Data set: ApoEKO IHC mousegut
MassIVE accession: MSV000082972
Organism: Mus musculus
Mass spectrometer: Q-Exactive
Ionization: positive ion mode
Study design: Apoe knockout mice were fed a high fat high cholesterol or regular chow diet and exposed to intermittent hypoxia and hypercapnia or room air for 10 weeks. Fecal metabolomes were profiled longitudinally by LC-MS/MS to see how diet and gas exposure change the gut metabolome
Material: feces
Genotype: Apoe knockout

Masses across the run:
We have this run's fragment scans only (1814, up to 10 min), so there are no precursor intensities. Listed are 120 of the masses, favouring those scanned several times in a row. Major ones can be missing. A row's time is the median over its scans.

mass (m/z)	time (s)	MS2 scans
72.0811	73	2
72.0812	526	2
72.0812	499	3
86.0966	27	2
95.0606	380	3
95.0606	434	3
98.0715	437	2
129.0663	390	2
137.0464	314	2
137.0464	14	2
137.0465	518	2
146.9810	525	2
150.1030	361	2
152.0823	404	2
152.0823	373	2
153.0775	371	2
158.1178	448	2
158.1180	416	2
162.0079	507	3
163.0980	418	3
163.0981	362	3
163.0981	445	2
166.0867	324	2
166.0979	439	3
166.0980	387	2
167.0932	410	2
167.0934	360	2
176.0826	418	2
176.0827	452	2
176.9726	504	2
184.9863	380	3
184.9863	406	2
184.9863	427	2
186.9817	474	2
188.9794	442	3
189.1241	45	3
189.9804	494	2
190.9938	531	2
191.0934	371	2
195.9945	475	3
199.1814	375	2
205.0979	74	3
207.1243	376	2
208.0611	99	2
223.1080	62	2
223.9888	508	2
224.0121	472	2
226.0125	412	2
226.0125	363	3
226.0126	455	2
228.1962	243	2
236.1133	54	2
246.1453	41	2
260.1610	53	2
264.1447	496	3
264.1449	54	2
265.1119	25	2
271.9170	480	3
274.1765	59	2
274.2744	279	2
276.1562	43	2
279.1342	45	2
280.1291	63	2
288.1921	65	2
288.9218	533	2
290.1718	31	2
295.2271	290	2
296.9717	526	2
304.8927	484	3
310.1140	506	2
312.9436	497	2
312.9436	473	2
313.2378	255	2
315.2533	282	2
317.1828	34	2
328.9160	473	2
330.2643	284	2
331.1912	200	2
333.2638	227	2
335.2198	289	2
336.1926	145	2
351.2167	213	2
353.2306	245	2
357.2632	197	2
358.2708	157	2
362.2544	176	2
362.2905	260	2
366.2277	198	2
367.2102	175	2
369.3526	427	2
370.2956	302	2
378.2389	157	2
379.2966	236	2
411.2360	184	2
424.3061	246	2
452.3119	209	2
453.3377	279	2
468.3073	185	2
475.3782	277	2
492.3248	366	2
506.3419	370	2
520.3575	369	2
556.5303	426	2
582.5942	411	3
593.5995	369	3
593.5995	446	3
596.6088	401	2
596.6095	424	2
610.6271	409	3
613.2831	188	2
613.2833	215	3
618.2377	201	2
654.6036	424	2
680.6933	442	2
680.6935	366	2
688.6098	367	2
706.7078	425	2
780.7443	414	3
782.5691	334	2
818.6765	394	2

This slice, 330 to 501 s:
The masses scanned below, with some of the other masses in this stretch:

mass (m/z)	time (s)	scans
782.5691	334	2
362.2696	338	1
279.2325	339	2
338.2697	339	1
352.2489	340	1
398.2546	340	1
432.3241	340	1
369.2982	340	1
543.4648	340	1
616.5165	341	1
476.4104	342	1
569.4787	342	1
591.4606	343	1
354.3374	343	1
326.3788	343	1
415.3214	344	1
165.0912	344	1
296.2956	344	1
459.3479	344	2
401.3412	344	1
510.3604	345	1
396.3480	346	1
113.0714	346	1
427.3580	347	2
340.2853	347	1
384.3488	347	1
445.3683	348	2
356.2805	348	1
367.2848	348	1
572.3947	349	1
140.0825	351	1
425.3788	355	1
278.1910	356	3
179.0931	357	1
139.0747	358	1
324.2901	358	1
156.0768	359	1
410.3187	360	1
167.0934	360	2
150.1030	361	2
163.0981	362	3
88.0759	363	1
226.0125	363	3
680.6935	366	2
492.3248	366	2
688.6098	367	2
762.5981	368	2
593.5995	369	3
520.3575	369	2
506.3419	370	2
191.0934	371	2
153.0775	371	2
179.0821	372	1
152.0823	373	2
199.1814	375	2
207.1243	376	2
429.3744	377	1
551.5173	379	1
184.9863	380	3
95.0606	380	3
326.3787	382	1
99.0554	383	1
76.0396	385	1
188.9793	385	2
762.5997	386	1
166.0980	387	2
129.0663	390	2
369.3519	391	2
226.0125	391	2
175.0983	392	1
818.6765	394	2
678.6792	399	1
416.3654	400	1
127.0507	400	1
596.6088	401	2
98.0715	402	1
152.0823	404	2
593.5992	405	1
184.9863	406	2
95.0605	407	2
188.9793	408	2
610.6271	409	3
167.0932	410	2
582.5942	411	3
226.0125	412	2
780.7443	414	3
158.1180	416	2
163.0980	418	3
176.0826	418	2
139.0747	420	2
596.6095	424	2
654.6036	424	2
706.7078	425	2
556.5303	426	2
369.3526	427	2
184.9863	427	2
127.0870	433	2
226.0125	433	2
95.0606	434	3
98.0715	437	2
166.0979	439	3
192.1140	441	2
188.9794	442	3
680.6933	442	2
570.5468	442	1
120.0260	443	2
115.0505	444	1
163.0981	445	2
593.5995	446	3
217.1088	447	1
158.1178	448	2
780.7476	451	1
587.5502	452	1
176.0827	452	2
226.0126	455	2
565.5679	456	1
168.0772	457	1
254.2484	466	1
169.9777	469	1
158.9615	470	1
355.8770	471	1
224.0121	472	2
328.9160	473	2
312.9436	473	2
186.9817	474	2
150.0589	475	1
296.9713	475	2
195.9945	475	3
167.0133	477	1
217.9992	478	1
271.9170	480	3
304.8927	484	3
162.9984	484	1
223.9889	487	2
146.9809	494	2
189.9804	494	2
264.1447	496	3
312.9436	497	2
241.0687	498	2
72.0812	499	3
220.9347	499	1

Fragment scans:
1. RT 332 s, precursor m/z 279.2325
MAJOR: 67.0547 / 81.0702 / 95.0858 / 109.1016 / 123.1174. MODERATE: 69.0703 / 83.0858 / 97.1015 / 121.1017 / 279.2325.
The ion is C18H31O2+. (p = 1.00). Class: Fatty Acyls.
Fragment ions: 67.0547 C5H7+ | 69.0703 C5H9+ | 81.0702 C6H9+ | 83.0858 C6H11+ | 95.0858 C7H11+ | 97.1015 C7H13+ | 109.1016 C8H13+ | 121.1017 C9H13+ | 123.1174 C9H15+ | 279.2325 C18H31O2+ (precursor)

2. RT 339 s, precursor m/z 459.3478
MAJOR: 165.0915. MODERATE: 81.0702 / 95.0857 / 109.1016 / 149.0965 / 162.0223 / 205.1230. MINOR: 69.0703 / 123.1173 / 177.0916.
The ion is C29H47O4+. (p = 1.00). Class: Prenol lipids.
Fragment ions: 69.0703 C5H9+ | 81.0702 C6H9+ | 95.0857 C7H11+ | 109.1016 C8H13+ | 123.1173 C9H15+ | 149.0965 C10H13O+ | 165.0915 C10H13O2+ | 177.0916 C11H13O2+ | 205.1230 C13H17O2+

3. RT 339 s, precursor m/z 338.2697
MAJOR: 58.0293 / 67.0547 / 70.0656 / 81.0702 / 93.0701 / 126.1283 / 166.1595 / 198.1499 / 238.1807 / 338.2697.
The ion is C20H36NO3+. (p = 0.97).
Fragment ions: 58.0293 C2H4NO+ | 67.0547 C5H7+ | 70.0656 C4H8N+ | 81.0702 C6H9+ | 93.0701 C7H9+ | 126.1283 C8H16N+ | 166.1595 C11H20N+ | 198.1499 C11H20NO2+ | 238.1807 C14H24NO2+ | 338.2697 C20H36NO3+ (precursor)

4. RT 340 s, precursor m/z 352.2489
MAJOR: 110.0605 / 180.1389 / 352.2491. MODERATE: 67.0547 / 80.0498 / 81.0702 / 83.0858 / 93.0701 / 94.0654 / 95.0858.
The ion is C20H34NO4+. (p = 0.99).
Fragment ions: 67.0547 C5H7+ | 80.0498 C5H6N+ | 81.0702 C6H9+ | 83.0858 C6H11+ | 93.0701 C7H9+ | 94.0654 C6H8N+ | 95.0858 C7H11+ | 110.0605 C6H8NO+ | 180.1389 C11H18NO+ | 352.2491 C20H34NO4+ (precursor)

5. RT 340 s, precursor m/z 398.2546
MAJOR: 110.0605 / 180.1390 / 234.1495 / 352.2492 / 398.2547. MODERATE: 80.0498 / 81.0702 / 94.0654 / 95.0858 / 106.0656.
The ion is C21H36NO6+. (p = 0.97).
Fragment ions: 80.0498 C5H6N+ | 81.0702 C6H9+ | 94.0654 C6H8N+ | 95.0858 C7H11+ | 106.0656 C7H8N+ | 110.0605 C6H8NO+ | 180.1390 C11H18NO+ | 234.1495 C14H20NO2+ | 352.2492 C20H34NO4+ | 398.2547 C21H36NO6+ (precursor)

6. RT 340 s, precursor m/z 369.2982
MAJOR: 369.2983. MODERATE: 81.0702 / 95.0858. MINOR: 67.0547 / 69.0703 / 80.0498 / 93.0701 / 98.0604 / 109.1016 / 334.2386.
Fragments with one fitting formula: 109.1016 C8H13+, 98.0604 C5H8NO+, 95.0858 C7H11+, 93.0701 C7H9+, 81.0702 C6H9+, 80.0498 C5H6N+, 69.0703 C5H9+, 67.0547 C5H7+.

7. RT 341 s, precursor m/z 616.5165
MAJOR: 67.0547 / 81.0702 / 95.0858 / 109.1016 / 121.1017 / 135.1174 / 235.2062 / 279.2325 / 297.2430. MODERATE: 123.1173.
C35H70NO7+; most likely C35H66O7 as [M+NH4]+. No structure assigned. (p = 0.98). Class: Fatty Acyls.
Fragment ions: 67.0547 C5H7+ | 81.0702 C6H9+ | 95.0858 C7H11+ | 109.1016 C8H13+ | 121.1017 C9H13+ | 123.1173 C9H15+ | 135.1174 C10H15+ | 235.2062 C16H27O+ | 279.2325 C18H31O2+ | 297.2430 C18H33O3+

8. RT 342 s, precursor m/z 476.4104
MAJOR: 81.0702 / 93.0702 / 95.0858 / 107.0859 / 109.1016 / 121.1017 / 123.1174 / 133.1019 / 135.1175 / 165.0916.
C30H54NO3+; most likely C30H50O3 as [M+NH4]+. No structure assigned. (p = 0.95).
Fragment ions: 81.0702 C6H9+ | 93.0702 C7H9+ | 95.0858 C7H11+ | 107.0859 C8H11+ | 109.1016 C8H13+ | 121.1017 C9H13+ | 123.1174 C9H15+ | 133.1019 C10H13+ | 135.1175 C10H15+ | 165.0916 C10H13O2+

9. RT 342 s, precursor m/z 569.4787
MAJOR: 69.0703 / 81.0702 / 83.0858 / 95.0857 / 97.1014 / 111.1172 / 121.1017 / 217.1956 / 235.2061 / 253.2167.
Best ion formula, uncertain: C34H65O6+. (p = 0.85).
Fragment ions: 69.0703 C5H9+ | 81.0702 C6H9+ | 83.0858 C6H11+ | 95.0857 C7H11+ | 97.1014 C7H13+ | 111.1172 C8H15+ | 121.1017 C9H13+ | 217.1956 C16H25+ | 235.2061 C16H27O+ | 253.2167 C16H29O2+

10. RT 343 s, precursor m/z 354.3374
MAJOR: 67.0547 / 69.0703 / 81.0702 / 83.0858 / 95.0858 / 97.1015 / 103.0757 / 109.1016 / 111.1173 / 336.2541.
The ion is C22H44NO2+. (p = 1.00).
Fragment ions: 67.0547 C5H7+ | 69.0703 C5H9+ | 81.0702 C6H9+ | 83.0858 C6H11+ | 95.0858 C7H11+ | 97.1015 C7H13+ | 103.0757 C5H11O2+ | 109.1016 C8H13+ | 111.1173 C8H15+

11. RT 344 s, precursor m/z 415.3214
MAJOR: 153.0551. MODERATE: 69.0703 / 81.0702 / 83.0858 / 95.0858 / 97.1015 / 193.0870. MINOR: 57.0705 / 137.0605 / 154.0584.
The ion is C27H43O3+. (p = 0.99).
Fragment ions: 57.0705 C4H9+ | 69.0703 C5H9+ | 81.0702 C6H9+ | 83.0858 C6H11+ | 95.0858 C7H11+ | 97.1015 C7H13+ | 137.0605 C8H9O2+ | 153.0551 C8H9O3+ | 193.0870 C11H13O3+

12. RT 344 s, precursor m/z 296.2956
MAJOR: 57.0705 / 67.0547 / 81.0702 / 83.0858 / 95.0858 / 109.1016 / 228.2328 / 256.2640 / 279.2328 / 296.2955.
C19H38NO+; most likely C19H37NO as [M+H]+. No structure assigned. (p = 0.75).
Fragment ions: 57.0705 C4H9+ | 67.0547 C5H7+ | 81.0702 C6H9+ | 83.0858 C6H11+ | 95.0858 C7H11+ | 109.1016 C8H13+ | 228.2328 C14H30NO+ | 256.2640 C16H34NO+ | 296.2955 C19H38NO+ (precursor)

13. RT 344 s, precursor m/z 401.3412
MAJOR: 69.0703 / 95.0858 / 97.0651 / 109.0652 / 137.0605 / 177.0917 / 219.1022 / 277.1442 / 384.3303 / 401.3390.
Fragments with one fitting formula: 137.0605 C8H9O2+, 109.0652 C7H9O+, 97.0651 C6H9O+, 95.0858 C7H11+, 69.0703 C5H9+.

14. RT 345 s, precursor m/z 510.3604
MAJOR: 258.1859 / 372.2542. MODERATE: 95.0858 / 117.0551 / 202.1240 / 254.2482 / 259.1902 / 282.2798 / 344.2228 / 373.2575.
Fragments with one fitting formula: 117.0551 C5H9O3+, 95.0858 C7H11+. Formula candidates: C32H48NO4+, score 0.29.

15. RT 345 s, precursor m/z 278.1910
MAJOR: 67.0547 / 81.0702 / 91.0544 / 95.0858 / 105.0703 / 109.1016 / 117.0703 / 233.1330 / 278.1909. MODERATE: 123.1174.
The ion is C20H24N+. (p = 1.00).
Fragment ions: 67.0547 C5H7+ | 81.0702 C6H9+ | 91.0544 C7H7+ | 95.0858 C7H11+ | 105.0703 C8H9+ | 109.1016 C8H13+ | 117.0703 C9H9+ | 123.1174 C9H15+ | 233.1330 C18H17+ | 278.1909 C20H24N+ (precursor)

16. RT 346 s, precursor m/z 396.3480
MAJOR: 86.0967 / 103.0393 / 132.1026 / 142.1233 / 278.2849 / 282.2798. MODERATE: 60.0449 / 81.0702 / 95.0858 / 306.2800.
Probably FA 18:1 amide of leucine, C24H45NO3, as [M+H]+. (p = 0.77).
Fragment ions: 60.0449 C2H6NO+ | 81.0702 C6H9+ | 86.0967 C5H12N+ | 95.0858 C7H11+ | 103.0393 C4H7O3+ | 132.1026 C6H14NO2+ | 142.1233 C8H16NO+ | 278.2849 C19H36N+ | 282.2798 C18H36NO+ | 306.2800 C20H36NO+

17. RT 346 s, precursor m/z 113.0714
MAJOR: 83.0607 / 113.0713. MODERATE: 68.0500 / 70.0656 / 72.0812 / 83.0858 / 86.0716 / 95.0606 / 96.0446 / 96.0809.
The ion is C5H9N2O+. (p = 1.00).
Fragment ions: 68.0500 C4H6N+ | 70.0656 C4H8N+ | 83.0607 C4H7N2+ | 95.0606 C5H7N2+ | 96.0446 C5H6NO+ | 113.0713 C5H9N2O+ (precursor)

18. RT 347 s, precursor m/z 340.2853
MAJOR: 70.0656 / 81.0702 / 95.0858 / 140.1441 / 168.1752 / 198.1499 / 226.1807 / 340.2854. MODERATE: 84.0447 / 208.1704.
The ion is C20H38NO3+. (p = 0.99).
Fragment ions: 70.0656 C4H8N+ | 81.0702 C6H9+ | 84.0447 C4H6NO+ | 95.0858 C7H11+ | 140.1441 C9H18N+ | 168.1752 C11H22N+ | 198.1499 C11H20NO2+ | 208.1704 C13H22NO+ | 226.1807 C13H24NO2+ | 340.2854 C20H38NO3+ (precursor)

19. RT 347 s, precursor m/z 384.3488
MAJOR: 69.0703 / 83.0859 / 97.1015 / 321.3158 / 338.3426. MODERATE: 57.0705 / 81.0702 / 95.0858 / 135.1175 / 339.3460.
C23H46NO3+; most likely C23H45NO3 as [M+H]+. No structure assigned. (p = 0.98).
Fragment ions: 57.0705 C4H9+ | 69.0703 C5H9+ | 81.0702 C6H9+ | 83.0859 C6H11+ | 95.0858 C7H11+ | 97.1015 C7H13+ | 135.1175 C10H15+ | 321.3158 C22H41O+ | 338.3426 C22H44NO+

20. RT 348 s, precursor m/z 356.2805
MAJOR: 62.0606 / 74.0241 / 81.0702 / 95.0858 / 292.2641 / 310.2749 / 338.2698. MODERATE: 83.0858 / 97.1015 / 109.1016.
C20H38NO4+; most likely C20H37NO4 as [M+H]+. No structure assigned. (p = 0.95).
Fragment ions: 62.0606 C2H8NO+ | 74.0241 C2H4NO2+ | 81.0702 C6H9+ | 83.0858 C6H11+ | 95.0858 C7H11+ | 97.1015 C7H13+ | 109.1016 C8H13+ | 292.2641 C19H34NO+ | 310.2749 C19H36NO2+ | 338.2698 C20H36NO3+

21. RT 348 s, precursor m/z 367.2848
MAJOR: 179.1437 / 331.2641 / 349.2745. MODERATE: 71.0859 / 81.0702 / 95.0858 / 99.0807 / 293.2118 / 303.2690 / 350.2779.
C22H39O4+; most likely C22H38O4 as [M+H]+. No structure assigned. (p = 0.92).
Fragment ions: 71.0859 C5H11+ | 81.0702 C6H9+ | 95.0858 C7H11+ | 99.0807 C6H11O+ | 179.1437 C12H19O+ | 293.2118 C18H29O3+ | 303.2690 C21H35O+ | 331.2641 C22H35O2+ | 349.2745 C22H37O3+

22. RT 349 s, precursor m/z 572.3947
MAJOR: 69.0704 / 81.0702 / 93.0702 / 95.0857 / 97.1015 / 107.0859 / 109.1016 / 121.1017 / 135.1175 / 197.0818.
Best ion formula, uncertain: C34H54NO6+. (p = 0.89).
Fragment ions: 69.0704 C5H9+ | 81.0702 C6H9+ | 93.0702 C7H9+ | 95.0857 C7H11+ | 97.1015 C7H13+ | 107.0859 C8H11+ | 109.1016 C8H13+ | 121.1017 C9H13+ | 135.1175 C10H15+ | 197.0818 C10H13O4+

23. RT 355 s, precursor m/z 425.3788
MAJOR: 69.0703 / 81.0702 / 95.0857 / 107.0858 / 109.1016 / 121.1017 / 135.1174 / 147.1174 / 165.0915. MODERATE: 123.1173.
The ion is C30H49O+. (p = 1.00).
Fragment ions: 69.0703 C5H9+ | 81.0702 C6H9+ | 95.0857 C7H11+ | 107.0858 C8H11+ | 109.1016 C8H13+ | 121.1017 C9H13+ | 123.1173 C9H15+ | 135.1174 C10H15+ | 147.1174 C11H15+

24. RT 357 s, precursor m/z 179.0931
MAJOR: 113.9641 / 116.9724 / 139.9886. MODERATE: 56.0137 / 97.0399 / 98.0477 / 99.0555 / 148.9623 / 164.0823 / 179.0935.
Best ion formula, uncertain: C8H11N4O+. This spectrum alone may not be enough to confirm it. Some main peaks are unassigned, so the spectrum may be mixed.

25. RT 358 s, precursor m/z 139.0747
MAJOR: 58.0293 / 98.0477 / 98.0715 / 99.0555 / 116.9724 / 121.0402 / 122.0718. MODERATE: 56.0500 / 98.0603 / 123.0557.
Fragments with one fitting formula: 123.0557 C6H7N2O+, 122.0718 C6H8N3+, 99.0555 C4H7N2O+, 98.0715 C4H8N3+, 98.0603 C5H8NO+.

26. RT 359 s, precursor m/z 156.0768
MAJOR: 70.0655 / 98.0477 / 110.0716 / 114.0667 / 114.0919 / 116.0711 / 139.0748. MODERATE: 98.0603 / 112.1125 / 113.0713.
C6H10N3O2+; most likely C6H9N3O2 as [M+H]+. No structure assigned. (p = 0.72).
Fragment ions: 70.0655 C4H8N+ | 98.0603 C5H8NO+ | 110.0716 C5H8N3+ | 113.0713 C5H9N2O+ | 114.0667 C4H8N3O+ | 116.0711 C5H10NO2+ | 139.0748 C6H9N3O+•

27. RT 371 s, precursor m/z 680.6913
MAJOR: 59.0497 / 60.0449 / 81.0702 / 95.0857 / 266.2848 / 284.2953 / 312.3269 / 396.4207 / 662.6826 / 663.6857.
A weak lead: Cer 44:0;O2, C44H89NO3, [M+H]+. (p = 0.59).
Fragment ions: 59.0497 C3H7O+ | 60.0449 C2H6NO+ | 81.0702 C6H9+ | 95.0857 C7H11+ | 266.2848 C18H36N+ | 284.2953 C18H38NO+ | 312.3269 C20H42NO+ | 396.4207 C26H54NO+ | 662.6826 C44H88NO2+

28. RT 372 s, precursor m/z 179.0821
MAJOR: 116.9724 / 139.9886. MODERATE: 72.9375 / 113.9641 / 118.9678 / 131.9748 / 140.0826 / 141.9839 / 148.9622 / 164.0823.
Unassigned.

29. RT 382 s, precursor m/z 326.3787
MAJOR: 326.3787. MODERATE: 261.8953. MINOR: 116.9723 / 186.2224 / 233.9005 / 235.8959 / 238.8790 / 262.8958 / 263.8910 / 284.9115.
No confident match or formula.

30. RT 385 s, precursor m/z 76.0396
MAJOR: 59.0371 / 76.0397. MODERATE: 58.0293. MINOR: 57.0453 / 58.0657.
The ion is C2H6NO2+. May be an in-source fragment. (p = 0.98).
Fragment ions: 58.0293 C2H4NO+ | 76.0397 C2H6NO2+ (precursor)

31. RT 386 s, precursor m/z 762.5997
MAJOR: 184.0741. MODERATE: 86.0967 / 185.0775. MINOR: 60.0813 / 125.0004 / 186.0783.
Fragments are those of a phosphatidylcholine. Mass fits PC 34:0, C42H84NO8P, as [M+H]+.
Fragment ions: 86.0967 C5H12N+ | 125.0004 C2H6O4P+ | 184.0741 C5H15NO4P+

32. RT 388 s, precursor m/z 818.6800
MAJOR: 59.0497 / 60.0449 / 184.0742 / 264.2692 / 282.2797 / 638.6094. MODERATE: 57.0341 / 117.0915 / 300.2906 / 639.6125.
Fragments with one fitting formula: 117.0915 C6H13O2+, 60.0449 C2H6NO+, 59.0497 C3H7O+, 57.0341 C3H5O+.

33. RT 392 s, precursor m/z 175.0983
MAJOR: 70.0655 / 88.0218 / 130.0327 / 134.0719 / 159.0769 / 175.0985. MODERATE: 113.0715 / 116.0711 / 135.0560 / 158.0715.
The ion is C9H11N4+.

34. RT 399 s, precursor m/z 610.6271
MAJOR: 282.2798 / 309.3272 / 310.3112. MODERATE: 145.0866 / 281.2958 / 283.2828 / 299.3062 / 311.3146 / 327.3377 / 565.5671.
Best ion formula, uncertain: C38H80N3O2+. This ion alone may not settle the call. (p = 0.58).
Fragment ions: 281.2958 C18H37N2+ | 282.2798 C18H36NO+ | 299.3062 C18H39N2O+ | 309.3272 C20H41N2+ | 310.3112 C20H40NO+ | 327.3377 C20H43N2O+ | 565.5671 C36H73N2O2+

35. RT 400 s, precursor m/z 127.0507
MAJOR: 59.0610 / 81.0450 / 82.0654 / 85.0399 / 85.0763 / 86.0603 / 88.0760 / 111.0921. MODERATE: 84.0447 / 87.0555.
C5H7N2O2+; most likely C5H6N2O2 as [M+H]+. No structure assigned.

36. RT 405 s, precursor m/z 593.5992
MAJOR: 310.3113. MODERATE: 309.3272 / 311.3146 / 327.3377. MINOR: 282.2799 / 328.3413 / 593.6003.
[M+H]+ of C38H76N2O2; probably CCCCCCCCCCCCCCCCCC(=O)NCCNC(=O)CCCCCCCCCCCCCCCCC or a near isomer. (p = 0.75).
Fragment ions: 309.3272 C20H41N2+ | 310.3113 C20H40NO+ | 327.3377 C20H43N2O+ | 593.6003 C38H77N2O2+ (precursor)

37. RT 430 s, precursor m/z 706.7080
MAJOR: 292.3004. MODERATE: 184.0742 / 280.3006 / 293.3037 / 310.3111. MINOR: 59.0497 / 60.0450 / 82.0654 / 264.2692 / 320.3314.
Probably Cer 46:1;O2, C46H91NO3, as [M+H]+. (p = 0.73).
Fragment ions: 59.0497 C3H7O+ | 60.0450 C2H6NO+ | 82.0654 C5H8N+ | 264.2692 C18H34N+ | 280.3006 C19H38N+ | 292.3004 C20H38N+ | 310.3111 C20H40NO+ | 320.3314 C22H42N+

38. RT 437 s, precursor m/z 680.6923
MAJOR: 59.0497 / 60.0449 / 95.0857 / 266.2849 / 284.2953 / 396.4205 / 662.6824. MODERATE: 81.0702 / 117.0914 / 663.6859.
A weak lead: Cer 44:0;O2, C44H89NO3, [M+H]+. (p = 0.57).
Fragment ions: 59.0497 C3H7O+ | 60.0449 C2H6NO+ | 81.0702 C6H9+ | 95.0857 C7H11+ | 117.0914 C6H13O2+ | 266.2849 C18H36N+ | 284.2953 C18H38NO+ | 396.4205 C26H54NO+ | 662.6824 C44H88NO2+

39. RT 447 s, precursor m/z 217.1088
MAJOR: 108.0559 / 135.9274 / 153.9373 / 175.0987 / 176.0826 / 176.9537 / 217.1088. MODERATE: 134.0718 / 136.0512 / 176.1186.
The ion is C11H13N4O+. This ion alone may not settle the call. (p = 0.93).
Fragment ions: 108.0559 C5H6N3+ | 134.0718 C7H8N3+ | 136.0512 C6H6N3O+ | 175.0987 C9H11N4+ | 176.0826 C9H10N3O+ | 217.1088 C11H13N4O+ (precursor)

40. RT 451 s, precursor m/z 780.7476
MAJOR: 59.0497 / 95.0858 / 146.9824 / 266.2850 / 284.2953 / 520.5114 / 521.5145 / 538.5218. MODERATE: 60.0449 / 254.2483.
Tentatively CCCCCCCCCCCCCCCC(O)C(CO)NC(=O)CC(CCCCCCCCCCCCC)OC(=O)CCCCCCCCCCCCCC or a related isomer (C49H97NO5, [M+H]+). (p = 0.52). Class: Fatty Acyls.
Fragment ions: 59.0497 C3H7O+ | 60.0449 C2H6NO+ | 95.0858 C7H11+ | 254.2483 C16H32NO+ | 266.2850 C18H36N+ | 284.2953 C18H38NO+ | 520.5114 C34H66NO2+ | 538.5218 C34H68NO3+
Ranked candidates for C49H97NO5 [M+H]+: CCCCCCCCCCCCCCCC(O)C(CO)NC(=O)CC(CCCCCCCCCCCCC)OC(=O)CCCCCCCCCCCCCC (0.41) | none of these (0.59)

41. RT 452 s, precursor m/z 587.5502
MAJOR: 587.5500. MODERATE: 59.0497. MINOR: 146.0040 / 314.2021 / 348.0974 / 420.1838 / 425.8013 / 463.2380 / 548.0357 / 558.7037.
The ion is C36H72N2NaO2+. This ion alone may not settle the call.

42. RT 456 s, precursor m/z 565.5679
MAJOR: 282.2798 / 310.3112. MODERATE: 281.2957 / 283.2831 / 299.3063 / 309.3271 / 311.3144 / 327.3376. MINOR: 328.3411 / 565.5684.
[M+H]+ of C36H72N2O2; probably N-[2-(hexadecanoylamino)ethyl]octadecanamide, CCCCCCCCCCCCCCCCCC(=O)NCCNC(=O)CCCCCCCCCCCCCCC or a near isomer. (p = 0.73).
Fragment ions: 281.2957 C18H37N2+ | 282.2798 C18H36NO+ | 299.3063 C18H39N2O+ | 309.3271 C20H41N2+ | 310.3112 C20H40NO+ | 327.3376 C20H43N2O+ | 565.5684 C36H73N2O2+ (precursor)

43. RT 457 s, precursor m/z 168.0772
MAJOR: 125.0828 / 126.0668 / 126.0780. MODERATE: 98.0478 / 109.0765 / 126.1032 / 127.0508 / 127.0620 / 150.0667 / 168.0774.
C7H10N3O2+; most likely C7H9N3O2 as [M+H]+. No structure assigned.

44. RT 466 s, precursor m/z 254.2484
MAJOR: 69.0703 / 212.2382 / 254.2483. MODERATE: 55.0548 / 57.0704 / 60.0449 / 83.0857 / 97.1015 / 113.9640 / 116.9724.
C16H32NO+; most likely C16H31NO as [M+H]+. No structure assigned. (p = 0.76).
Fragment ions: 55.0548 C4H7+ | 57.0704 C4H9+ | 60.0449 C2H6NO+ | 69.0703 C5H9+ | 83.0857 C6H11+ | 97.1015 C7H13+ | 212.2382 C14H30N+ | 254.2483 C16H32NO+ (precursor)

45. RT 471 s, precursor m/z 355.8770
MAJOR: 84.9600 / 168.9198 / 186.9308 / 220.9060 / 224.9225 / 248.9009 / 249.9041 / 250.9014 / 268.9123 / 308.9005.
Likely inorganic or metal-containing ion. (p = 0.80)

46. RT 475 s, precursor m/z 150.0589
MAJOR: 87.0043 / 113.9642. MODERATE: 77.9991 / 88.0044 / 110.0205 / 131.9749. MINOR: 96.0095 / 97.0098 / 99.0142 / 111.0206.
The ion is C5H12NO2S+. Some main peaks are unassigned, so the spectrum may be mixed.

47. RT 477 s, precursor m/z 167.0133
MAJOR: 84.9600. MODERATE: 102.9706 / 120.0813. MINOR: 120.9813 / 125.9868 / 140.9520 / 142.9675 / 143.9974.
Probably not a sample metabolite as such: calcium adduct ion, CaC5H7N2O2+. (p = 0.86)

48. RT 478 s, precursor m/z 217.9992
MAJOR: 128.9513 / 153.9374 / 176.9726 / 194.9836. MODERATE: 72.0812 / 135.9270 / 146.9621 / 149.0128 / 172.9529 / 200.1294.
Likely inorganic or metal-containing ion. (p = 0.80)

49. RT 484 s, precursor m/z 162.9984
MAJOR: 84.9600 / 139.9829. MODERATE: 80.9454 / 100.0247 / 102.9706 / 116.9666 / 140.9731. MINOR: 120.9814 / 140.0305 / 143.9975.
Likely inorganic or metal-containing ion. (p = 0.80)

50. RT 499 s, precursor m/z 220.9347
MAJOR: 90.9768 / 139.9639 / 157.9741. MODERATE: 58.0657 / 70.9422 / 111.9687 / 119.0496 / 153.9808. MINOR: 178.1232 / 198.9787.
Likely inorganic or metal-containing ion. (p = 0.80)

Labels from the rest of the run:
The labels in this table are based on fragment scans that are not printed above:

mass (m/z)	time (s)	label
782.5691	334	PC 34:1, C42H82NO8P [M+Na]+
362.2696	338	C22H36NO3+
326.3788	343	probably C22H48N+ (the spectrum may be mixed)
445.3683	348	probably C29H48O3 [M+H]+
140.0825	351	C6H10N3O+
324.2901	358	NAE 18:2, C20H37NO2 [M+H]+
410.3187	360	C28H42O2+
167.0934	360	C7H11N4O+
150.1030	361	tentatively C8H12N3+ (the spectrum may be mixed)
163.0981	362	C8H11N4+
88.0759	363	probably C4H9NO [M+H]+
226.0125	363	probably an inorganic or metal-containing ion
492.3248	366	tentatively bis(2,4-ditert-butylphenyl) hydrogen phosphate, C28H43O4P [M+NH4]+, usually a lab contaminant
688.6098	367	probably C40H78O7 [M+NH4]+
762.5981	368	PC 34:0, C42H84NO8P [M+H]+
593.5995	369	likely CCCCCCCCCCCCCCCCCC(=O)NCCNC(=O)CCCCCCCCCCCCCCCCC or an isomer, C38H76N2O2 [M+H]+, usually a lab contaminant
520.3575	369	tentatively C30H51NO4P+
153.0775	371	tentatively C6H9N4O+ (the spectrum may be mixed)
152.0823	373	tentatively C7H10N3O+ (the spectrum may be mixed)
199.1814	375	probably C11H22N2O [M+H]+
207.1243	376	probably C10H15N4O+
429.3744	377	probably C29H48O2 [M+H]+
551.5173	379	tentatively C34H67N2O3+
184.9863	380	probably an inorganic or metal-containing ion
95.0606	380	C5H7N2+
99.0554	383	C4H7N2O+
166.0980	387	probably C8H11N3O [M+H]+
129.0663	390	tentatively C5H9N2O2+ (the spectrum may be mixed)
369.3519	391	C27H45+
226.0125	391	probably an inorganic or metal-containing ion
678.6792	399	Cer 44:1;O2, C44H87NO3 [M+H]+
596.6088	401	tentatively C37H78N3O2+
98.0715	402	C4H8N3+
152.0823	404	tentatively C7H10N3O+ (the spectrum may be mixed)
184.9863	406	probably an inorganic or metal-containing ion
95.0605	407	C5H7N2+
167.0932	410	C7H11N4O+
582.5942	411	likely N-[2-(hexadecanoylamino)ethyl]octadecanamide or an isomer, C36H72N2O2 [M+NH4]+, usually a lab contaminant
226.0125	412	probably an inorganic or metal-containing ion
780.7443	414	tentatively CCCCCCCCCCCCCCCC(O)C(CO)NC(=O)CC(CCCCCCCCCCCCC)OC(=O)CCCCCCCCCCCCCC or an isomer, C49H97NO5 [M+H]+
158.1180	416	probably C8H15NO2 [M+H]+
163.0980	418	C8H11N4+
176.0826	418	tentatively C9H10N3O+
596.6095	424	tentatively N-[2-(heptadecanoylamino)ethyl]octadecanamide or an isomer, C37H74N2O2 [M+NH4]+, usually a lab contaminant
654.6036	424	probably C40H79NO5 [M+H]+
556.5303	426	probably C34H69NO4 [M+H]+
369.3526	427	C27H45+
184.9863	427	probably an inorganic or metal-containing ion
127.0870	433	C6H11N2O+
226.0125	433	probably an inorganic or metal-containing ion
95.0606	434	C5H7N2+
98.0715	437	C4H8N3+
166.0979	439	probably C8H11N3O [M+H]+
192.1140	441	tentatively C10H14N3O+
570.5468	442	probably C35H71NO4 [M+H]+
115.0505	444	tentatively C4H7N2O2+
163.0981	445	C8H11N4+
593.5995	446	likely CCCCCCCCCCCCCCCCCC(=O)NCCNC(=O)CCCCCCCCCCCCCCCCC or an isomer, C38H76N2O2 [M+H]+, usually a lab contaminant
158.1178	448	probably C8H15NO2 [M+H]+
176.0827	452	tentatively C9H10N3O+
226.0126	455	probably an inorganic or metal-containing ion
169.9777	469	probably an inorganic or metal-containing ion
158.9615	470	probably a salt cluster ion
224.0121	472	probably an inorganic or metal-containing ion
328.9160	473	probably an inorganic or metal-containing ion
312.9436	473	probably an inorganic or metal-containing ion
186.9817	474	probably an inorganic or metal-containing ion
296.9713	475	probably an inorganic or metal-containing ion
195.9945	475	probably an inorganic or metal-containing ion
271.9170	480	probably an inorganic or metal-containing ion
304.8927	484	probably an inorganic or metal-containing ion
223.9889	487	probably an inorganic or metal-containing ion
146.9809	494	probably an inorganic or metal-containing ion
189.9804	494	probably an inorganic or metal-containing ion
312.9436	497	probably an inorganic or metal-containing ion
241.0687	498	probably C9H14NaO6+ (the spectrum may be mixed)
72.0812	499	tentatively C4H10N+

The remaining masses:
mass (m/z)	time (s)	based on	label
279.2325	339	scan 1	C18H31O2+
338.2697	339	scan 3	C20H36NO3+
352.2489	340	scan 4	C20H34NO4+
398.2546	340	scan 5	C21H36NO6+
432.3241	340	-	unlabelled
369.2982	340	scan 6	unlabelled
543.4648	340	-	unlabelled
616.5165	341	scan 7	probably C35H66O7 [M+NH4]+
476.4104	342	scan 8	probably C30H50O3 [M+NH4]+
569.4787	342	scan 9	tentatively C34H65O6+
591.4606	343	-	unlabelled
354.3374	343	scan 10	C22H44NO2+
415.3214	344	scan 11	C27H43O3+
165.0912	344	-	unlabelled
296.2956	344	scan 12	probably C19H37NO [M+H]+
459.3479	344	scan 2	C29H47O4+
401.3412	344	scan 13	unlabelled
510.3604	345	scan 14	unlabelled
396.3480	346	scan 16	likely FA 18:1 amide of leucine, C24H45NO3 [M+H]+
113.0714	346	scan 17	C5H9N2O+
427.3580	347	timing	probably [M+H-H2O]+ of the molecule that gives 445.3683 (C29H48O3)
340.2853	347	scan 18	C20H38NO3+
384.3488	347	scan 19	probably C23H45NO3 [M+H]+
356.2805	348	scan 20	probably C20H37NO4 [M+H]+
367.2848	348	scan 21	probably C22H38O4 [M+H]+
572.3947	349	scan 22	tentatively C34H54NO6+
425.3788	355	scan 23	C30H49O+
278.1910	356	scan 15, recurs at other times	C20H24N+ (perhaps background, or a peak's tail)
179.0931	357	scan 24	tentatively C8H11N4O+ (the spectrum may be mixed)
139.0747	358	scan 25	unlabelled
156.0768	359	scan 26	probably C6H9N3O2 [M+H]+
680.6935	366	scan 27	tentatively Cer 44:0;O2, C44H89NO3 [M+H]+
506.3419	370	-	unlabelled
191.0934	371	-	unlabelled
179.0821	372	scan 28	unlabelled
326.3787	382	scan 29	unlabelled
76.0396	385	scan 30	probably C2H6NO2+
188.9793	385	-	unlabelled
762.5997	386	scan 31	PC 34:0, C42H84NO8P [M+H]+
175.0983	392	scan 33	probably C9H11N4+
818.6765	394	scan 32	unlabelled
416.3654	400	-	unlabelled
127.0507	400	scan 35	probably C5H6N2O2 [M+H]+
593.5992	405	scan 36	likely CCCCCCCCCCCCCCCCCC(=O)NCCNC(=O)CCCCCCCCCCCCCCCCC or an isomer, C38H76N2O2 [M+H]+, usually a lab contaminant
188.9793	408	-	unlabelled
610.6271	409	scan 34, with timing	probably [M+NH4]+ of the molecule that gives 593.5992 (C38H76N2O2), usually a lab contaminant
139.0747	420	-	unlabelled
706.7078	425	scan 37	likely Cer 46:1;O2, C46H91NO3 [M+H]+
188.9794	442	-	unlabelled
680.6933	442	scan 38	tentatively Cer 44:0;O2, C44H89NO3 [M+H]+
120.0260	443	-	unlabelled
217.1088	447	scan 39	probably C11H13N4O+
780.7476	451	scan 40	tentatively CCCCCCCCCCCCCCCC(O)C(CO)NC(=O)CC(CCCCCCCCCCCCC)OC(=O)CCCCCCCCCCCCCC or an isomer, C49H97NO5 [M+H]+
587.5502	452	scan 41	probably C36H72N2NaO2+
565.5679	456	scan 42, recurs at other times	likely N-[2-(hexadecanoylamino)ethyl]octadecanamide or an isomer, C36H72N2O2 [M+H]+, usually a lab contaminant (perhaps background, or a peak's tail)
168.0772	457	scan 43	probably C7H9N3O2 [M+H]+
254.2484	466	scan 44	probably C16H31NO [M+H]+
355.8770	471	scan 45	probably an inorganic or metal-containing ion
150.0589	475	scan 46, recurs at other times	probably C5H12NO2S+ (the spectrum may be mixed) (perhaps background, or a peak's tail)
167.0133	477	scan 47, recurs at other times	probably a calcium adduct ion (perhaps background, or a peak's tail)
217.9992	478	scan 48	probably an inorganic or metal-containing ion
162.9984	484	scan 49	probably an inorganic or metal-containing ion
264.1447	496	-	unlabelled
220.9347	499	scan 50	probably an inorganic or metal-containing ion

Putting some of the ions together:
- At 348 s, 2 masses probably come from one molecule, C29H48O3: 445.3683 [M+H]+ and 427.3580 [M+H-H2O]+.
- At 405 s, 2 masses probably come from one molecule, likely CCCCCCCCCCCCCCCCCC(=O)NCCNC(=O)CCCCCCCCCCCCCCCCC or an isomer (C38H76N2O2), usually a lab contaminant: 593.5992 [M+H]+ and 610.6271 [M+NH4]+.